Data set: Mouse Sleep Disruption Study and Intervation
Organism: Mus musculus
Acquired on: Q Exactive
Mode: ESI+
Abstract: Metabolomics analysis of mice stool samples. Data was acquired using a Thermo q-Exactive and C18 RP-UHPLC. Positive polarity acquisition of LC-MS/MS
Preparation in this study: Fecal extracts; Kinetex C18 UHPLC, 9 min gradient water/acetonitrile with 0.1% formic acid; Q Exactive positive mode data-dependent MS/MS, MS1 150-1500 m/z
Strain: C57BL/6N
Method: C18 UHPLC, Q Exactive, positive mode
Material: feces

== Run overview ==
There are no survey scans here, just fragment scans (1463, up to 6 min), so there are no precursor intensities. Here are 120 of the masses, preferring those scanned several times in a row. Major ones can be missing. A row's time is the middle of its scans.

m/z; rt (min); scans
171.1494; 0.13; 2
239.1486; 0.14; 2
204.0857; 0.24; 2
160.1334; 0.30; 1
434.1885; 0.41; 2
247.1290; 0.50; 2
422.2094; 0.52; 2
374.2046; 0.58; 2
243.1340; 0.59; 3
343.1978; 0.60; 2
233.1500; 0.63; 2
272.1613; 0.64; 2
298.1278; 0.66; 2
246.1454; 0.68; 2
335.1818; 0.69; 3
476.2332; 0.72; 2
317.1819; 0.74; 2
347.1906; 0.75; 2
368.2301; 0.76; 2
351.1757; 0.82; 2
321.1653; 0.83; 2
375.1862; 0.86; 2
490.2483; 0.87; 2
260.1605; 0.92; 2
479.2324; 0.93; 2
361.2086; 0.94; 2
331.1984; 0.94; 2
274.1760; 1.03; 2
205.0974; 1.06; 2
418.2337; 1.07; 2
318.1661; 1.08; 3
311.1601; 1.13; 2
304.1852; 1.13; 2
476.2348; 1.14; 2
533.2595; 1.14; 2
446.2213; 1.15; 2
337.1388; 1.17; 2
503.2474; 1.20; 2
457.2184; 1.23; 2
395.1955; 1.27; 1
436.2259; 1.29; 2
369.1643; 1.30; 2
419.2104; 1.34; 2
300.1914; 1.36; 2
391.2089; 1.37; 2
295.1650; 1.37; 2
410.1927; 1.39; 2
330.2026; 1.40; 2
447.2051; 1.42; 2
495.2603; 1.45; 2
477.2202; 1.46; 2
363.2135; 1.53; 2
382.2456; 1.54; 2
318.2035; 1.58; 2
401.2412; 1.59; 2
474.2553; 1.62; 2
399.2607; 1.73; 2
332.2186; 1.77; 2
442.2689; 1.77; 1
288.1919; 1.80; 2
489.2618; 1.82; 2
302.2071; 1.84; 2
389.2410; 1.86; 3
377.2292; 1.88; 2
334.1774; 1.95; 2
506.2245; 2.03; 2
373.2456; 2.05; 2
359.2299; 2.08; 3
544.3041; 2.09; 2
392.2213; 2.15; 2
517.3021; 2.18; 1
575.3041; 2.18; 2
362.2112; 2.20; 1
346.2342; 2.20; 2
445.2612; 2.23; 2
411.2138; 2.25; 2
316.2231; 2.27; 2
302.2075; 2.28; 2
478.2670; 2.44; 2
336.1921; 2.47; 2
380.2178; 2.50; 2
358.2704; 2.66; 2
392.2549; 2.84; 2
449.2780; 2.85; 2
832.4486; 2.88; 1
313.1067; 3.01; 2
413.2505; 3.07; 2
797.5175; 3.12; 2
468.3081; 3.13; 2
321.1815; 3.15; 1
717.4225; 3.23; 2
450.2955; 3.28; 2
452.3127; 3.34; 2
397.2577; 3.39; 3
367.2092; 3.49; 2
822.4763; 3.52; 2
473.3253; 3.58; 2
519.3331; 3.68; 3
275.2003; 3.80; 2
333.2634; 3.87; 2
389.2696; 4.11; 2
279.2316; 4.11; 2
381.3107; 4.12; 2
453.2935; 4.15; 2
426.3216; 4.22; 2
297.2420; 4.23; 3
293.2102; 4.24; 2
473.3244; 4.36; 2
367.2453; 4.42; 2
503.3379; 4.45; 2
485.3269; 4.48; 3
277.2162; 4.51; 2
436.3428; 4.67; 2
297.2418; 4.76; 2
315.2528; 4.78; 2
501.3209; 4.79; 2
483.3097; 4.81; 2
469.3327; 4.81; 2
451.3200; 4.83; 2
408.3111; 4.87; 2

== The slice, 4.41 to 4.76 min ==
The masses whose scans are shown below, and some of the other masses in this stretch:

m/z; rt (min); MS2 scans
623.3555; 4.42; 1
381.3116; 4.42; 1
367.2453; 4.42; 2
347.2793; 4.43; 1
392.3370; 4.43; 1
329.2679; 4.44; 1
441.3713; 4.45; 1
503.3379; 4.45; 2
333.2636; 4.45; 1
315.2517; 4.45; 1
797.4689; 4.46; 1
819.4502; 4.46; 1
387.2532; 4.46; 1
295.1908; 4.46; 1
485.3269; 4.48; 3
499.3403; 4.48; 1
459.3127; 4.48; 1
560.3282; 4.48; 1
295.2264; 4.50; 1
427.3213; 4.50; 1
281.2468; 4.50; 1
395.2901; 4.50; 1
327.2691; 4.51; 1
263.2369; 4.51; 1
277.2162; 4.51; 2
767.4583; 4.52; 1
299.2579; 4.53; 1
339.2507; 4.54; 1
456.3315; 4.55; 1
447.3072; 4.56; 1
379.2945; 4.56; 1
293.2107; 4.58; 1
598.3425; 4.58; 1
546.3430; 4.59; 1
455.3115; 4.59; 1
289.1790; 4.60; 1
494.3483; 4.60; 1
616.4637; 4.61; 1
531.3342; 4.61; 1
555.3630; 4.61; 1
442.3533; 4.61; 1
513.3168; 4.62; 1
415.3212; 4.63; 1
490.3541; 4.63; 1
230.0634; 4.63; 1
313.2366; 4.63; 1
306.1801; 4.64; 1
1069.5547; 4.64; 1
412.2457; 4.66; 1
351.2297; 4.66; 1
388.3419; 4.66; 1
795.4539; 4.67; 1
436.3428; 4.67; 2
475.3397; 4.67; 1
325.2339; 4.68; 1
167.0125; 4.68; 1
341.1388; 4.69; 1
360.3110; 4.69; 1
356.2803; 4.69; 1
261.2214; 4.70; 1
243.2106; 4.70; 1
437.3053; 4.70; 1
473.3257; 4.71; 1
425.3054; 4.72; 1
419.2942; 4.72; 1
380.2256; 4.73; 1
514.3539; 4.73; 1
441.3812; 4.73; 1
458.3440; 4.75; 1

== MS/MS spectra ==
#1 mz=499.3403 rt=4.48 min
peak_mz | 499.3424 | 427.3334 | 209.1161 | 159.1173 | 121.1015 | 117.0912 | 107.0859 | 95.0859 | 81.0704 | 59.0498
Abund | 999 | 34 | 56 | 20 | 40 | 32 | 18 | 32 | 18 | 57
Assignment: Small ions: 159.1173 C12H15+, 121.1015 C9H13+, 117.0912 C6H13O2+, 107.0859 C8H11+, 95.0859 C7H11+, 81.0704 C6H9+, 59.0498 C3H7O+. Formula: undetermined. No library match.

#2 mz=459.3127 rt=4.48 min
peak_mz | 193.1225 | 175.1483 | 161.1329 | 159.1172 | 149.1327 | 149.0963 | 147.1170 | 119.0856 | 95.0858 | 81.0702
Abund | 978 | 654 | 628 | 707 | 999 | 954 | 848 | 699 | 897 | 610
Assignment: Ion C28H43O5+, likely [M+H]+ of C28H42O5; structure open. A better scan would help confirm this.
Peaks:
- 81.0702 C6H9+
- 95.0858 C7H11+
- 119.0856 C9H11+
- 147.1170 C11H15+
- 149.0963 C10H13O+
- 149.1327 C11H17+
- 159.1172 C12H15+
- 161.1329 C12H17+
- 175.1483 C13H19+
- 193.1225 C12H17O2+

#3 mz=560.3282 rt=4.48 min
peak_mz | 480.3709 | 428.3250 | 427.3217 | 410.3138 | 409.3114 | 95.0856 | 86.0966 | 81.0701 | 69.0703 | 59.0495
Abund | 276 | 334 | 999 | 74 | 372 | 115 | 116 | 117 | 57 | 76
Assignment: Tentative composition C28H50NO8S+.

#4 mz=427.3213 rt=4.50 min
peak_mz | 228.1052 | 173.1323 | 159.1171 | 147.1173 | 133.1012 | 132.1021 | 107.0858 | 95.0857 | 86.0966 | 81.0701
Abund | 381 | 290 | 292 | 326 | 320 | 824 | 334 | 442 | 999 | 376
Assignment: Small ions: 173.1323 C13H17+, 159.1171 C12H15+, 147.1173 C11H15+, 133.1012 C10H13+, 107.0858 C8H11+, 95.0857 C7H11+, 86.0966 C5H12N+, 81.0701 C6H9+. Formula: undetermined. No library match.

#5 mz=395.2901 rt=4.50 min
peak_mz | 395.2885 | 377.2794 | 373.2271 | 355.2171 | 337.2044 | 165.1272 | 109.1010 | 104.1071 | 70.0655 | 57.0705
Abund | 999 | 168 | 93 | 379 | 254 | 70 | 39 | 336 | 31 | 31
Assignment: Tentative composition C22H39N2O4+. A better scan would help confirm this.

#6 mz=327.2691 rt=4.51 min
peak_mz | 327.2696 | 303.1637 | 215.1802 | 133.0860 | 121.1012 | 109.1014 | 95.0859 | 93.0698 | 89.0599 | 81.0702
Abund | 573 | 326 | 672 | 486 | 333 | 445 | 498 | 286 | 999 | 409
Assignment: Tentative composition C23H35O+.
Peaks:
- 81.0702 C6H9+
- 93.0698 C7H9+
- 95.0859 C7H11+
- 109.1014 C8H13+
- 121.1012 C9H13+
- 215.1802 C16H23+ (loss of C7H12O)
- 327.2696 C23H35O+ (precursor)
Ranked candidates:
- CC(CC=O)C1CCC2C3CCC4CC(O)CCC4(C)C3CC(O)C12C as [M+H-2H2O]+ (in silico), p=0.06
- C=C=CC(O)C1CCC2C3CCC4CC(O)CCC4(C)C3CCC12C as [M+H-H2O]+, p=0.04
- C=C1C=CCC23CCC4C(CCC5CC(O)CCC54C)C2CCC13 as [M+H]+, p=0.04
- not listed, p=0.86

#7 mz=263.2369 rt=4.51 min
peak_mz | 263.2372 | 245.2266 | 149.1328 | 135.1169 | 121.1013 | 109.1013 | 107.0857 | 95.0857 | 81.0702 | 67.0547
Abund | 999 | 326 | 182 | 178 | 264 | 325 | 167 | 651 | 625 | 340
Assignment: Composition C18H31O+; not identified further. Likely class: Fatty Acyls.
Peaks:
- 67.0547 C5H7+ (loss of C13H24O)
- 81.0702 C6H9+ (loss of C12H22O)
- 95.0857 C7H11+ (loss of C11H20O)
- 107.0857 C8H11+ (loss of C10H20O)
- 109.1013 C8H13+ (loss of C10H18O)
- 121.1013 C9H13+ (loss of C9H18O)
- 135.1169 C10H15+ (loss of C8H16O)
- 149.1328 C11H17+ (loss of C7H14O)
- 245.2266 C18H29+ (loss of H2O)
- 263.2372 C18H31O+ (precursor)

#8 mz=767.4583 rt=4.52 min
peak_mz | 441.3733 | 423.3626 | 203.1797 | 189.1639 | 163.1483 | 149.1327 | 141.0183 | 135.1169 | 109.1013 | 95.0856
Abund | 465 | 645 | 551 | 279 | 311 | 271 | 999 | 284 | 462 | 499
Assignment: [M+H]+ of C41H66O13; probably Soyasaponin IV, CC1(C)CC(O)C2(C)CCC3(C)C(=CCC4C5(C)CCC(OC6OC(C(=O)O)C(O)C(O)C6OC6OCC(O)C(O)C6O)C(C)(CO)C5CCC43C)C2C1 or a near isomer. Likely class: Prenol lipids.
Peaks:
- 95.0856 C7H11+
- 109.1013 C8H13+
- 135.1169 C10H15+
- 141.0183 C6H5O4+
- 149.1327 C11H17+
- 163.1483 C12H19+
- 189.1639 C14H21+
- 203.1797 C15H23+
- 423.3626 C30H47O+
- 441.3733 C30H49O2+
Ranked candidates for C41H66O13 [M+H]+:
- Soyasaponin IV, CC1(C)CC(O)C2(C)CCC3(C)C(=CCC4C5(C)CCC(OC6OC(C(=O)O)C(O)C(O)C6OC6OCC(O)C(O)C6O)C(C)(CO)C5CCC43C)C2C1, p=0.18
- not listed, p=0.82

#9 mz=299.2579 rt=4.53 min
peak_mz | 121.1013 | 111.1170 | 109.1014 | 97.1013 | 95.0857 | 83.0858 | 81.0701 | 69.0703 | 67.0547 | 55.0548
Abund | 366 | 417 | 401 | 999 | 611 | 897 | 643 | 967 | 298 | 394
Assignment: Composition C18H35O3+; not identified further.
Peaks:
- 55.0548 C4H7+
- 67.0547 C5H7+
- 69.0703 C5H9+
- 81.0701 C6H9+
- 83.0858 C6H11+
- 95.0857 C7H11+
- 97.1013 C7H13+
- 109.1014 C8H13+ (loss of C10H22O3)
- 111.1170 C8H15+ (loss of C10H20O3)
- 121.1013 C9H13+

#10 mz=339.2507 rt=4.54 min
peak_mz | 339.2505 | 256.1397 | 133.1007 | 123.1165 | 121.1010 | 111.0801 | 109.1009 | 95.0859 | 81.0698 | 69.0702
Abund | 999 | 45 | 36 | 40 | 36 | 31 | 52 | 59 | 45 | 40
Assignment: Small ions: 133.1007 C10H13+, 123.1165 C9H15+, 121.1010 C9H13+, 109.1009 C8H13+, 95.0859 C7H11+, 81.0698 C6H9+, 69.0702 C5H9+. Formula: undetermined. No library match.

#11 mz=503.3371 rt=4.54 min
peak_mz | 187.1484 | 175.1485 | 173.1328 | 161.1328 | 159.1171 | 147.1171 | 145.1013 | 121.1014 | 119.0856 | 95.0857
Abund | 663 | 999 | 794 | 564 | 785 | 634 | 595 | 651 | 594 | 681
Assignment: Formula C30H46O6, ion [M+H]+. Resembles ilexgeninA (CC1CCC2(C(=O)O)CCC3(C)C(=CCC4C5(C)CCC(O)C(C)(C(=O)O)C5CCC43C)C2C1(C)O) but not peak for peak; possibly an isomer. Class: Prenol lipids.
Peaks:
- 95.0857 C7H11+
- 119.0856 C9H11+
- 121.1014 C9H13+
- 145.1013 C11H13+
- 147.1171 C11H15+
- 159.1171 C12H15+
- 161.1328 C12H17+
- 173.1328 C13H17+
- 175.1485 C13H19+
- 187.1484 C14H19+

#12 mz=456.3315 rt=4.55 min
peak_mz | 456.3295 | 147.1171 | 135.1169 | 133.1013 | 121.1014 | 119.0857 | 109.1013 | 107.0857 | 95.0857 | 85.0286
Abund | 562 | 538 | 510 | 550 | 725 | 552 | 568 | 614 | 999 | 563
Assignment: [M+H]+ of CAR 18:2;O2, C25H45NO6 (rule-based lipid annotation).
Peaks:
- 85.0286 C4H5O2+
- 95.0857 C7H11+
- 107.0857 C8H11+
- 109.1013 C8H13+
- 119.0857 C9H11+
- 121.1014 C9H13+
- 133.1013 C10H13+
- 135.1169 C10H15+
- 147.1171 C11H15+
- 456.3295 C25H46NO6+ (precursor)

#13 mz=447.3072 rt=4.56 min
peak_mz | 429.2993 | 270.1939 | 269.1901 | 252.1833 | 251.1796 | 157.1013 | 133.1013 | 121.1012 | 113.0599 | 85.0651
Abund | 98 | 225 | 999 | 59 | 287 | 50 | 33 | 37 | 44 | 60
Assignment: Composition C25H44NaO5+; not identified further. Another ion of the same compound would help confirm this.

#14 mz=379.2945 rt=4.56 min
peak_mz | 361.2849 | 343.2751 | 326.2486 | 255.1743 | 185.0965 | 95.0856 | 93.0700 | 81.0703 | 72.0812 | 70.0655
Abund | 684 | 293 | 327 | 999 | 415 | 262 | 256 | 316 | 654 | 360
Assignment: Ion C22H39N2O3+, likely [M+H]+ of C22H38N2O3; structure open.
Peaks:
- 70.0655 C4H8N+
- 72.0812 C4H10N+
- 81.0703 C6H9+
- 93.0700 C7H9+
- 95.0856 C7H11+
- 185.0965 C13H13O+
- 326.2486 C22H32NO+ (loss of 2 H2O + NH3)
- 343.2751 C22H35N2O+ (loss of 2 H2O)
- 361.2849 C22H37N2O2+ (loss of H2O)

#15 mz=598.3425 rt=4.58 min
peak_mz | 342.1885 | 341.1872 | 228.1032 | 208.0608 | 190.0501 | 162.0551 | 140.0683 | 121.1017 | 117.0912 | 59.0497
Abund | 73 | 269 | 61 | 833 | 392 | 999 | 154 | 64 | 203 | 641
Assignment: Small ions: 121.1017 C9H13+, 117.0912 C6H13O2+, 59.0497 C3H7O+. Formula: undetermined. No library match.

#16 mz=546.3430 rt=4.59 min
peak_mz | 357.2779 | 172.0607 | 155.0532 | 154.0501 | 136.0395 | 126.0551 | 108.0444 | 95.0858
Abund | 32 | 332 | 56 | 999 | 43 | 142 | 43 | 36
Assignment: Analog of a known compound (CC(CCC(=O)O)C1CCC2C3C(O)CC4CC(Nc5c(O)cccc5C(=O)O)CCC4(C)C3CCC12C); mass difference +18.0106, +H2O. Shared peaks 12, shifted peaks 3. That gives C31H48NO7+. The formula is firmer than the structure.
Peaks:
- 95.0858 C7H11+
- 108.0444 C6H6NO+
- 126.0551 C6H8NO2+
- 136.0395 C7H6NO2+
- 154.0501 C7H8NO3+
- 172.0607 C7H10NO4+
- 357.2779 C24H37O2+ (loss of C7H11NO5)

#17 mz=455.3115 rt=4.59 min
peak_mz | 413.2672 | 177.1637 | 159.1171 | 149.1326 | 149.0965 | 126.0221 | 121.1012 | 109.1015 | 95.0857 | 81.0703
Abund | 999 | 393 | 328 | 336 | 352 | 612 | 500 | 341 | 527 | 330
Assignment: Small ions: 159.1171 C12H15+, 149.1326 C11H17+, 149.0965 C10H13O+, 121.1012 C9H13+, 109.1015 C8H13+, 95.0857 C7H11+, 81.0703 C6H9+. Formula: undetermined. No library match.

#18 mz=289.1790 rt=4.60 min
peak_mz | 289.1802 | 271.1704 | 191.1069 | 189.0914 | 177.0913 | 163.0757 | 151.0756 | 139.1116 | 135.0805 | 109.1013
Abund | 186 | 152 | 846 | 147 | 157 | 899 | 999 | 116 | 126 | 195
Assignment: Composition C18H25O3+; not identified further.
Peaks:
- 109.1013 C8H13+ (loss of C10H12O3)
- 135.0805 C9H11O+ (loss of C9H14O2)
- 139.1116 C9H15O+ (loss of C9H10O2)
- 151.0756 C9H11O2+ (loss of C9H14O)
- 163.0757 C10H11O2+ (loss of C8H14O)
- 177.0913 C11H13O2+ (loss of C7H12O)
- 189.0914 C12H13O2+ (loss of C6H12O)
- 191.1069 C12H15O2+ (loss of C6H10O)
- 271.1704 C18H23O2+ (loss of H2O)
- 289.1802 C18H25O3+ (precursor)

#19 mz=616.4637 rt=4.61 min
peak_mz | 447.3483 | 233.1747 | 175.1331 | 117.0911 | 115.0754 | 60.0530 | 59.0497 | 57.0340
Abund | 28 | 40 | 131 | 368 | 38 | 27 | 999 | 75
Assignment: Likely PPG (10), CC(O)COC(C)COC(C)COC(C)COC(C)COC(C)COC(C)COC(C)COC(C)COC(C)CO (C30H62O11, [M+NH4]+). Likely class: Organooxygen compounds.
Peaks:
- 57.0340 C3H5O+
- 59.0497 C3H7O+
- 117.0911 C6H13O2+
- 175.1331 C9H19O3+
Ranked candidates for C30H62O11 [M+NH4]+:
- PPG (10), CC(O)COC(C)COC(C)COC(C)COC(C)COC(C)COC(C)COC(C)COC(C)COC(C)CO, p=0.81
- CC(O)COC(C)COC(C)COC(C)COC(C)COCC(C)OCC(C)OCC(C)OCC(C)OCC(C)O, p=0.06
- not listed, p=0.13

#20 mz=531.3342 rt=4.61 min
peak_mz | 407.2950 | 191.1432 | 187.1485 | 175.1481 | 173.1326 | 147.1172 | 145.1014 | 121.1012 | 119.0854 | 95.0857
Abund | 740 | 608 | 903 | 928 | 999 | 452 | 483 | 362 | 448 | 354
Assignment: C31H47O7+ fits the precursor's mass; [M+H]+ of C31H46O7. Structure not assigned.
Peaks:
- 95.0857 C7H11+
- 119.0854 C9H11+
- 121.1012 C9H13+
- 145.1014 C11H13+
- 147.1172 C11H15+
- 173.1326 C13H17+
- 175.1481 C13H19+
- 187.1485 C14H19+
- 191.1432 C13H19O+
- 407.2950 C28H39O2+ (loss of C3H8O5)

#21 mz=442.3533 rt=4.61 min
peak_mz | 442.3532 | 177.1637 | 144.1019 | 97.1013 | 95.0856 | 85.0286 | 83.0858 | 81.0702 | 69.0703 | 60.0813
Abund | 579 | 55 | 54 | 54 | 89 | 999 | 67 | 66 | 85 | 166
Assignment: acylcarnitine; CAR 18:1;O; C25H47NO5; [M+H]+.
Peaks:
- 60.0813 C3H10N+
- 69.0703 C5H9+
- 81.0702 C6H9+
- 83.0858 C6H11+
- 85.0286 C4H5O2+
- 95.0856 C7H11+
- 97.1013 C7H13+
- 144.1019 C7H14NO2+
- 177.1637 C13H21+
- 442.3532 C25H48NO5+ (precursor)

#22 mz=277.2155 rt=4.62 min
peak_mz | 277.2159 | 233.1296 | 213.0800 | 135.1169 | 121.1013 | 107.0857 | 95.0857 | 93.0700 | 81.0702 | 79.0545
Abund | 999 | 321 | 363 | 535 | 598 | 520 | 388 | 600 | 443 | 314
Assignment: Composition C18H29O2+; not identified further. Likely class: Fatty Acyls.
Peaks:
- 79.0545 C6H7+ (loss of C12H22O2)
- 81.0702 C6H9+ (loss of C12H20O2)
- 93.0700 C7H9+ (loss of C11H20O2)
- 95.0857 C7H11+ (loss of C11H18O2)
- 107.0857 C8H11+ (loss of C10H18O2)
- 121.1013 C9H13+ (loss of C9H16O2)
- 135.1169 C10H15+ (loss of C8H14O2)
- 277.2159 C18H29O2+ (precursor)

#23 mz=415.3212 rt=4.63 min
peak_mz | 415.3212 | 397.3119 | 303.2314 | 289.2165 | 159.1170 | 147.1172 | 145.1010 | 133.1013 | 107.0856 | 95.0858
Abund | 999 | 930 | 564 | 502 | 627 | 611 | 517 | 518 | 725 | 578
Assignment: Composition C27H43O3+; not identified further. Likely class: Steroids and steroid derivatives.
Peaks:
- 95.0858 C7H11+
- 107.0856 C8H11+
- 133.1013 C10H13+
- 145.1010 C11H13+
- 147.1172 C11H15+
- 159.1170 C12H15+
- 289.2165 C19H29O2+ (loss of C8H14O)
- 303.2314 C20H31O2+ (loss of C7H12O)
- 397.3119 C27H41O2+ (loss of H2O)
- 415.3212 C27H43O3+ (precursor)

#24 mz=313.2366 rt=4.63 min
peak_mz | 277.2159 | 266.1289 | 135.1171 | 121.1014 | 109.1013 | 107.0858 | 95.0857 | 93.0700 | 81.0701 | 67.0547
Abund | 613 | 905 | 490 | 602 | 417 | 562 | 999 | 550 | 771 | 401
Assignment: Composition C18H33O4+; not identified further.
Peaks:
- 67.0547 C5H7+
- 81.0701 C6H9+
- 93.0700 C7H9+
- 95.0857 C7H11+
- 107.0858 C8H11+
- 109.1013 C8H13+
- 121.1014 C9H13+ (loss of C9H20O4)
- 135.1171 C10H15+ (loss of C8H18O4)
- 277.2159 C18H29O2+ (loss of 2 H2O)

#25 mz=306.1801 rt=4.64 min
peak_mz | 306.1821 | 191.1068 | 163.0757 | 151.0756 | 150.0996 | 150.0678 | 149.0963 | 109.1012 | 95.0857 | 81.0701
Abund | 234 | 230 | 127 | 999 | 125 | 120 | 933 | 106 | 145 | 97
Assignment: Candidate ion formulas, none certain: C16H24N3O3+ 0.71. If right, neutral C16H23N3O3, [M+H]+. Under C16H24N3O3+: fragments: 191.1068 C12H15O2+, 163.0757 C10H11O2+, 151.0756 C9H11O2+, 149.0963 C10H13O+, 109.1012 C8H13+, 95.0857 C7H11+, 81.0701 C6H9+. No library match.

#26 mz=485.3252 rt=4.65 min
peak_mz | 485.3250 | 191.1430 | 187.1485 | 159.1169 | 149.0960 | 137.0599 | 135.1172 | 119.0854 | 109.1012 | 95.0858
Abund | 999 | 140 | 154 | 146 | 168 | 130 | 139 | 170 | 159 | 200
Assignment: Comes out with scan 11, and together they fit one molecule, C30H46O6, as [M+H]+ there and [M+H-H2O]+ here. The ion is then C30H45O5+.
Peaks:
- 95.0858 C7H11+
- 109.1012 C8H13+
- 119.0854 C9H11+
- 135.1172 C10H15+
- 149.0960 C10H13O+
- 159.1169 C12H15+
- 187.1485 C14H19+
- 191.1430 C13H19O+
- 485.3250 C30H45O5+ (precursor)

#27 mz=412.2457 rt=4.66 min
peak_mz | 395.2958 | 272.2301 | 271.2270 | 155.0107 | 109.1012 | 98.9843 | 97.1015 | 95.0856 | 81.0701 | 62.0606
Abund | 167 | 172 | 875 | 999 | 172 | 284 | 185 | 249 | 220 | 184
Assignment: LPE 13:0, C18H38NO7P, [M+H]+; lysophosphatidylethanolamine by its class-specific fragments.
Peaks:
- 62.0606 C2H8NO+
- 81.0701 C6H9+
- 95.0856 C7H11+
- 97.1015 C7H13+
- 98.9843 H4O4P+
- 109.1012 C8H13+
- 155.0107 C3H8O5P+
- 271.2270 C16H31O3+ (loss of C2H8NO4P)

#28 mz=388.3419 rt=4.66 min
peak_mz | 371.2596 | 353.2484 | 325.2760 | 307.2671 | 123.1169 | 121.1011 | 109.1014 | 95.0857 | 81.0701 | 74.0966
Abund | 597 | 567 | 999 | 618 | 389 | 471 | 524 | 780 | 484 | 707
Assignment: Composition C22H46NO4+; not identified further.
Peaks:
- 81.0701 C6H9+
- 95.0857 C7H11+
- 109.1014 C8H13+
- 121.1011 C9H13+
- 123.1169 C9H15+
- 325.2760 C20H37O3+

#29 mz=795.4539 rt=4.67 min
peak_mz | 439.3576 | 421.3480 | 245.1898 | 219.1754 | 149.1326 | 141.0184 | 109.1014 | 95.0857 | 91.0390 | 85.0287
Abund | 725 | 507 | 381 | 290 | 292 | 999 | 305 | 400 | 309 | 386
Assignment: Level 3: C42H66O14 | [M+H]+ | Olean-12-en-28-oic acid, 3-[(3-O-beta-D-glucopyranosyl-beta-D-glucopyranuronosyl)oxy]-, (3beta)- or isomer | CC1(C)CCC2(C(=O)O)CCC3(C)C(=CCC4C5(C)CCC(OC6OC(C(=O)O)C(O)C(OC7OC(CO)C(O)C(O)C7O)C6O)C(C)(C)C5CCC43C)C2C1 The spectrum does not separate it from Wedelin (CC1(C)CCC2(C(=O)OC3OC(CO)C(O)C(O)C3O)CCC3(C)C(=CCC4C5(C)CCC(OC6OC(C(=O)O)C(O)C(O)C6O)C(C)(C)C5CCC43C)C2C1). (Lipids and lipid-like molecules > Prenol lipids).
Peaks:
- 85.0287 C4H5O2+
- 91.0390 C3H7O3+
- 95.0857 C7H11+
- 109.1014 C8H13+
- 141.0184 C6H5O4+
- 149.1326 C11H17+
- 439.3576 C30H47O2+

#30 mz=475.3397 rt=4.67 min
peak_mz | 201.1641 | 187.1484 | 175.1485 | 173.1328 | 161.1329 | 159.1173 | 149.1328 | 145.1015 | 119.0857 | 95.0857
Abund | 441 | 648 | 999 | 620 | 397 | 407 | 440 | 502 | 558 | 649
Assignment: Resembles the [M+H]+ spectrum of ilexgeninA (CC1CCC2(C(=O)O)CCC3(C)C(=CCC4C5(C)CCC(O)C(C)(C(=O)O)C5CCC43C)C2C1(C)O, m/z 503.3367); the precursor differs by -CO. (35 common, 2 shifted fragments) That gives C29H46O5 ([M+H]+). The formula is firmer than the structure.
Peaks:
- 95.0857 C7H11+
- 119.0857 C9H11+
- 145.1015 C11H13+
- 149.1328 C11H17+
- 159.1173 C12H15+
- 161.1329 C12H17+
- 173.1328 C13H17+
- 175.1485 C13H19+
- 187.1484 C14H19+
- 201.1641 C15H21+

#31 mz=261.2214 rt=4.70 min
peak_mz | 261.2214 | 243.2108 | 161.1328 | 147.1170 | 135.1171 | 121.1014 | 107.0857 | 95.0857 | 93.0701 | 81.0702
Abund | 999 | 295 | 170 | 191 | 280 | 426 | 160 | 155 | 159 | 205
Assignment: Composition C18H29O+; not identified further.
Peaks:
- 81.0702 C6H9+ (loss of C12H20O)
- 93.0701 C7H9+ (loss of C11H20O)
- 95.0857 C7H11+ (loss of C11H18O)
- 107.0857 C8H11+ (loss of C10H18O)
- 121.1014 C9H13+ (loss of C9H16O)
- 135.1171 C10H15+ (loss of C8H14O)
- 147.1170 C11H15+ (loss of C7H14O)
- 161.1328 C12H17+ (loss of C6H12O)
- 243.2108 C18H27+ (loss of H2O)
- 261.2214 C18H29O+ (precursor)

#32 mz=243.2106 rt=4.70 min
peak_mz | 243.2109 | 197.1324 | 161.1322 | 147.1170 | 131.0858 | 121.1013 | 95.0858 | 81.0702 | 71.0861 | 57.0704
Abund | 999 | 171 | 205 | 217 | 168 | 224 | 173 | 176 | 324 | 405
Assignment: Small ions: 161.1322 C12H17+, 147.1170 C11H15+, 131.0858 C10H11+, 121.1013 C9H13+, 95.0858 C7H11+, 81.0702 C6H9+, 71.0861 C5H11+, 57.0704 C4H9+. Formula: undetermined. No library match.

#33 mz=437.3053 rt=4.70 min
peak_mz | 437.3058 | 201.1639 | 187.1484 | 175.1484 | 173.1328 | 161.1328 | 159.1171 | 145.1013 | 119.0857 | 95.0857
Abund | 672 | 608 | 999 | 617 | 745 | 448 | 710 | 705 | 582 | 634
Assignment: Composition C29H41O3+; not identified further.
Peaks:
- 95.0857 C7H11+
- 119.0857 C9H11+
- 145.1013 C11H13+
- 159.1171 C12H15+
- 161.1328 C12H17+
- 173.1328 C13H17+
- 175.1484 C13H19+
- 187.1484 C14H19+
- 201.1639 C15H21+
- 437.3058 C29H41O3+ (precursor)

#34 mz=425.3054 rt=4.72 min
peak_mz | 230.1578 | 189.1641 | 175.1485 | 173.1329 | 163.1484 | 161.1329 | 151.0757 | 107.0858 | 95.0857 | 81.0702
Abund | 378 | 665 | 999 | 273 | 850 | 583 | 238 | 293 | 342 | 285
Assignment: Composition C28H41O3+; not identified further.
Peaks:
- 81.0702 C6H9+
- 95.0857 C7H11+
- 107.0858 C8H11+
- 151.0757 C9H11O2+
- 161.1329 C12H17+
- 163.1484 C12H19+
- 173.1329 C13H17+
- 175.1485 C13H19+
- 189.1641 C14H21+

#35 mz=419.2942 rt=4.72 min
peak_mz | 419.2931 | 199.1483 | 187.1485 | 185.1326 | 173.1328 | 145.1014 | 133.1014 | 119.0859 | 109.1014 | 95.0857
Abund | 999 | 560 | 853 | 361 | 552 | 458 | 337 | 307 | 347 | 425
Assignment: Small ions: 173.1328 C13H17+, 145.1014 C11H13+, 133.1014 C10H13+, 119.0859 C9H11+, 109.1014 C8H13+, 95.0857 C7H11+. Formula: undetermined. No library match.

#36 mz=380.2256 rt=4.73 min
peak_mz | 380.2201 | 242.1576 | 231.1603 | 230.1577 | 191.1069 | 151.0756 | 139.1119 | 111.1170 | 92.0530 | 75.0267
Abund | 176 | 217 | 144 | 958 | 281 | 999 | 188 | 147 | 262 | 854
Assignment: Ion C21H34NO3S+, likely [M+H]+ of C21H33NO3S; structure open. Likely class: Benzopyrans.
Peaks:
- 75.0267 C3H7S+
- 92.0530 C3H10NS+
- 111.1170 C8H15+
- 139.1119 C9H15O+
- 151.0756 C9H11O2+
- 191.1069 C12H15O2+ (loss of C9H19NOS)
- 230.1577 C12H24NOS+ (loss of C9H10O2)
- 242.1576 C13H24NOS+ (loss of C8H10O2)
Ranked candidates for C21H33NO3S [M+H]+:
- CSCCNC(=O)C(C)CCCC1(C)CCc2cc(O)c(C)c(C)c2O1 (in silico), p=0.21
- not listed, p=0.79

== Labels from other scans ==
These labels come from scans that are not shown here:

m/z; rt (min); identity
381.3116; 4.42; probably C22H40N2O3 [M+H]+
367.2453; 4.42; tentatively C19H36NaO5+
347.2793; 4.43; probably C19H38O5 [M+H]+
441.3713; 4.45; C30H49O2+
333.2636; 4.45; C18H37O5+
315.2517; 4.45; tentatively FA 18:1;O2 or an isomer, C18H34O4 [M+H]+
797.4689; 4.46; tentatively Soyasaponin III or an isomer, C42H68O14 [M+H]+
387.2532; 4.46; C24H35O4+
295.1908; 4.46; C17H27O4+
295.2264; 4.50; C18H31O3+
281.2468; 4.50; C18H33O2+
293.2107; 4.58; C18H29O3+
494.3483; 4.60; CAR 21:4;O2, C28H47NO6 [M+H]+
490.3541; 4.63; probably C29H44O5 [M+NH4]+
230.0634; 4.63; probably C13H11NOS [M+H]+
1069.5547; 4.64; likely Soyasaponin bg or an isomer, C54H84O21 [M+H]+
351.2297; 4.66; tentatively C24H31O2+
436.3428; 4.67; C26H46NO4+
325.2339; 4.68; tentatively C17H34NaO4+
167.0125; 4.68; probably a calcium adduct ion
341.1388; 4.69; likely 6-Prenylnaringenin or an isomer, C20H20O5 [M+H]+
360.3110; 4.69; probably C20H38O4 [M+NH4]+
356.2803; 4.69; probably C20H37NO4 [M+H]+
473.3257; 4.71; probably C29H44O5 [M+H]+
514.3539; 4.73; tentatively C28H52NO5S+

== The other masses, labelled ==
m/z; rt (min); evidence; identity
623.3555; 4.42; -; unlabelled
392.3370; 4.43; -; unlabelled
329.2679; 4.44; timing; probably [M+H-H2O]+ of the molecule that gives 347.2793 (C19H38O5)
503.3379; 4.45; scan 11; tentatively ilexgeninA or an isomer, C30H46O6 [M+H]+
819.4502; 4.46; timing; probably [M+Na]+ of the molecule that gives 797.4689 (tentatively Soyasaponin III or an isomer)
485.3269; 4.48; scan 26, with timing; probably [M+H-H2O]+ of the molecule that gives 503.3379 (tentatively ilexgeninA or an isomer)
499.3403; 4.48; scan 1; unlabelled
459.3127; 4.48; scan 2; probably C28H42O5 [M+H]+
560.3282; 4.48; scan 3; tentatively C28H50NO8S+
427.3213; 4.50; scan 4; unlabelled
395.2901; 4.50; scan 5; tentatively C22H39N2O4+
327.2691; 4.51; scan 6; tentatively C23H35O+
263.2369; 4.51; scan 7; C18H31O+
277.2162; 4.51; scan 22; C18H29O2+
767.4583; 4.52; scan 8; likely Soyasaponin IV or an isomer, C41H66O13 [M+H]+
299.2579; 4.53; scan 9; C18H35O3+
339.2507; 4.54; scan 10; unlabelled
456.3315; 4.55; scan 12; CAR 18:2;O2, C25H45NO6 [M+H]+
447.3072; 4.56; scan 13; probably C25H44NaO5+
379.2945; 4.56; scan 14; probably C22H38N2O3 [M+H]+
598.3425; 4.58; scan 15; unlabelled
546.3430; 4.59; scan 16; C31H48NO7+
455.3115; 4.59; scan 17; unlabelled
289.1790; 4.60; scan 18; C18H25O3+
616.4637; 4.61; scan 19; likely PPG (10), C30H62O11 [M+NH4]+, usually a lab contaminant
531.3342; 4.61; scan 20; probably C31H46O7 [M+H]+
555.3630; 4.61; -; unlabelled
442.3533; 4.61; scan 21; CAR 18:1;O, C25H47NO5 [M+H]+
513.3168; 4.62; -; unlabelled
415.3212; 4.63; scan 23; C27H43O3+
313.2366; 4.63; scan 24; C18H33O4+
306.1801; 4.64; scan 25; unlabelled
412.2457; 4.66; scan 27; LPE 13:0, C18H38NO7P [M+H]+
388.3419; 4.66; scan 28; C22H46NO4+
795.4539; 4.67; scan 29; tentatively Olean-12-en-28-oic acid, 3-[(3-O-beta-D-glucopyranosyl-beta-D-glucopyranuronosyl)oxy]-, (3beta)- or an isomer, C42H66O14 [M+H]+
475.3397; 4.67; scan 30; probably C29H46O5 [M+H]+
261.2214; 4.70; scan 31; C18H29O+
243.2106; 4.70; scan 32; unlabelled
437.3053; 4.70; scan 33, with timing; probably [M+H-2H2O]+ of the molecule that gives 473.3257 (C29H44O5)
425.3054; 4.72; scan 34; C28H41O3+
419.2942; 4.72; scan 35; unlabelled
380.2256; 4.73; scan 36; probably C21H33NO3S [M+H]+
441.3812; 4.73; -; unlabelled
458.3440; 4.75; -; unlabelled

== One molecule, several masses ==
- At 4.43 min, 2 masses probably come from one molecule, C19H38O5: 347.2793 [M+H]+ and 329.2679 [M+H-H2O]+.
- At 4.45 min, 2 masses probably come from one molecule, tentatively ilexgeninA or an isomer (C30H46O6): 503.3379 [M+H]+ and 485.3269 [M+H-H2O]+.
- At 4.46 min, 2 masses probably come from one molecule, tentatively Soyasaponin III or an isomer (C42H68O14): 797.4689 [M+H]+ and 819.4502 [M+Na]+.
- At 4.71 min, 2 masses probably come from one molecule, C29H44O5: 473.3257 [M+H]+ and 437.3053 [M+H-2H2O]+.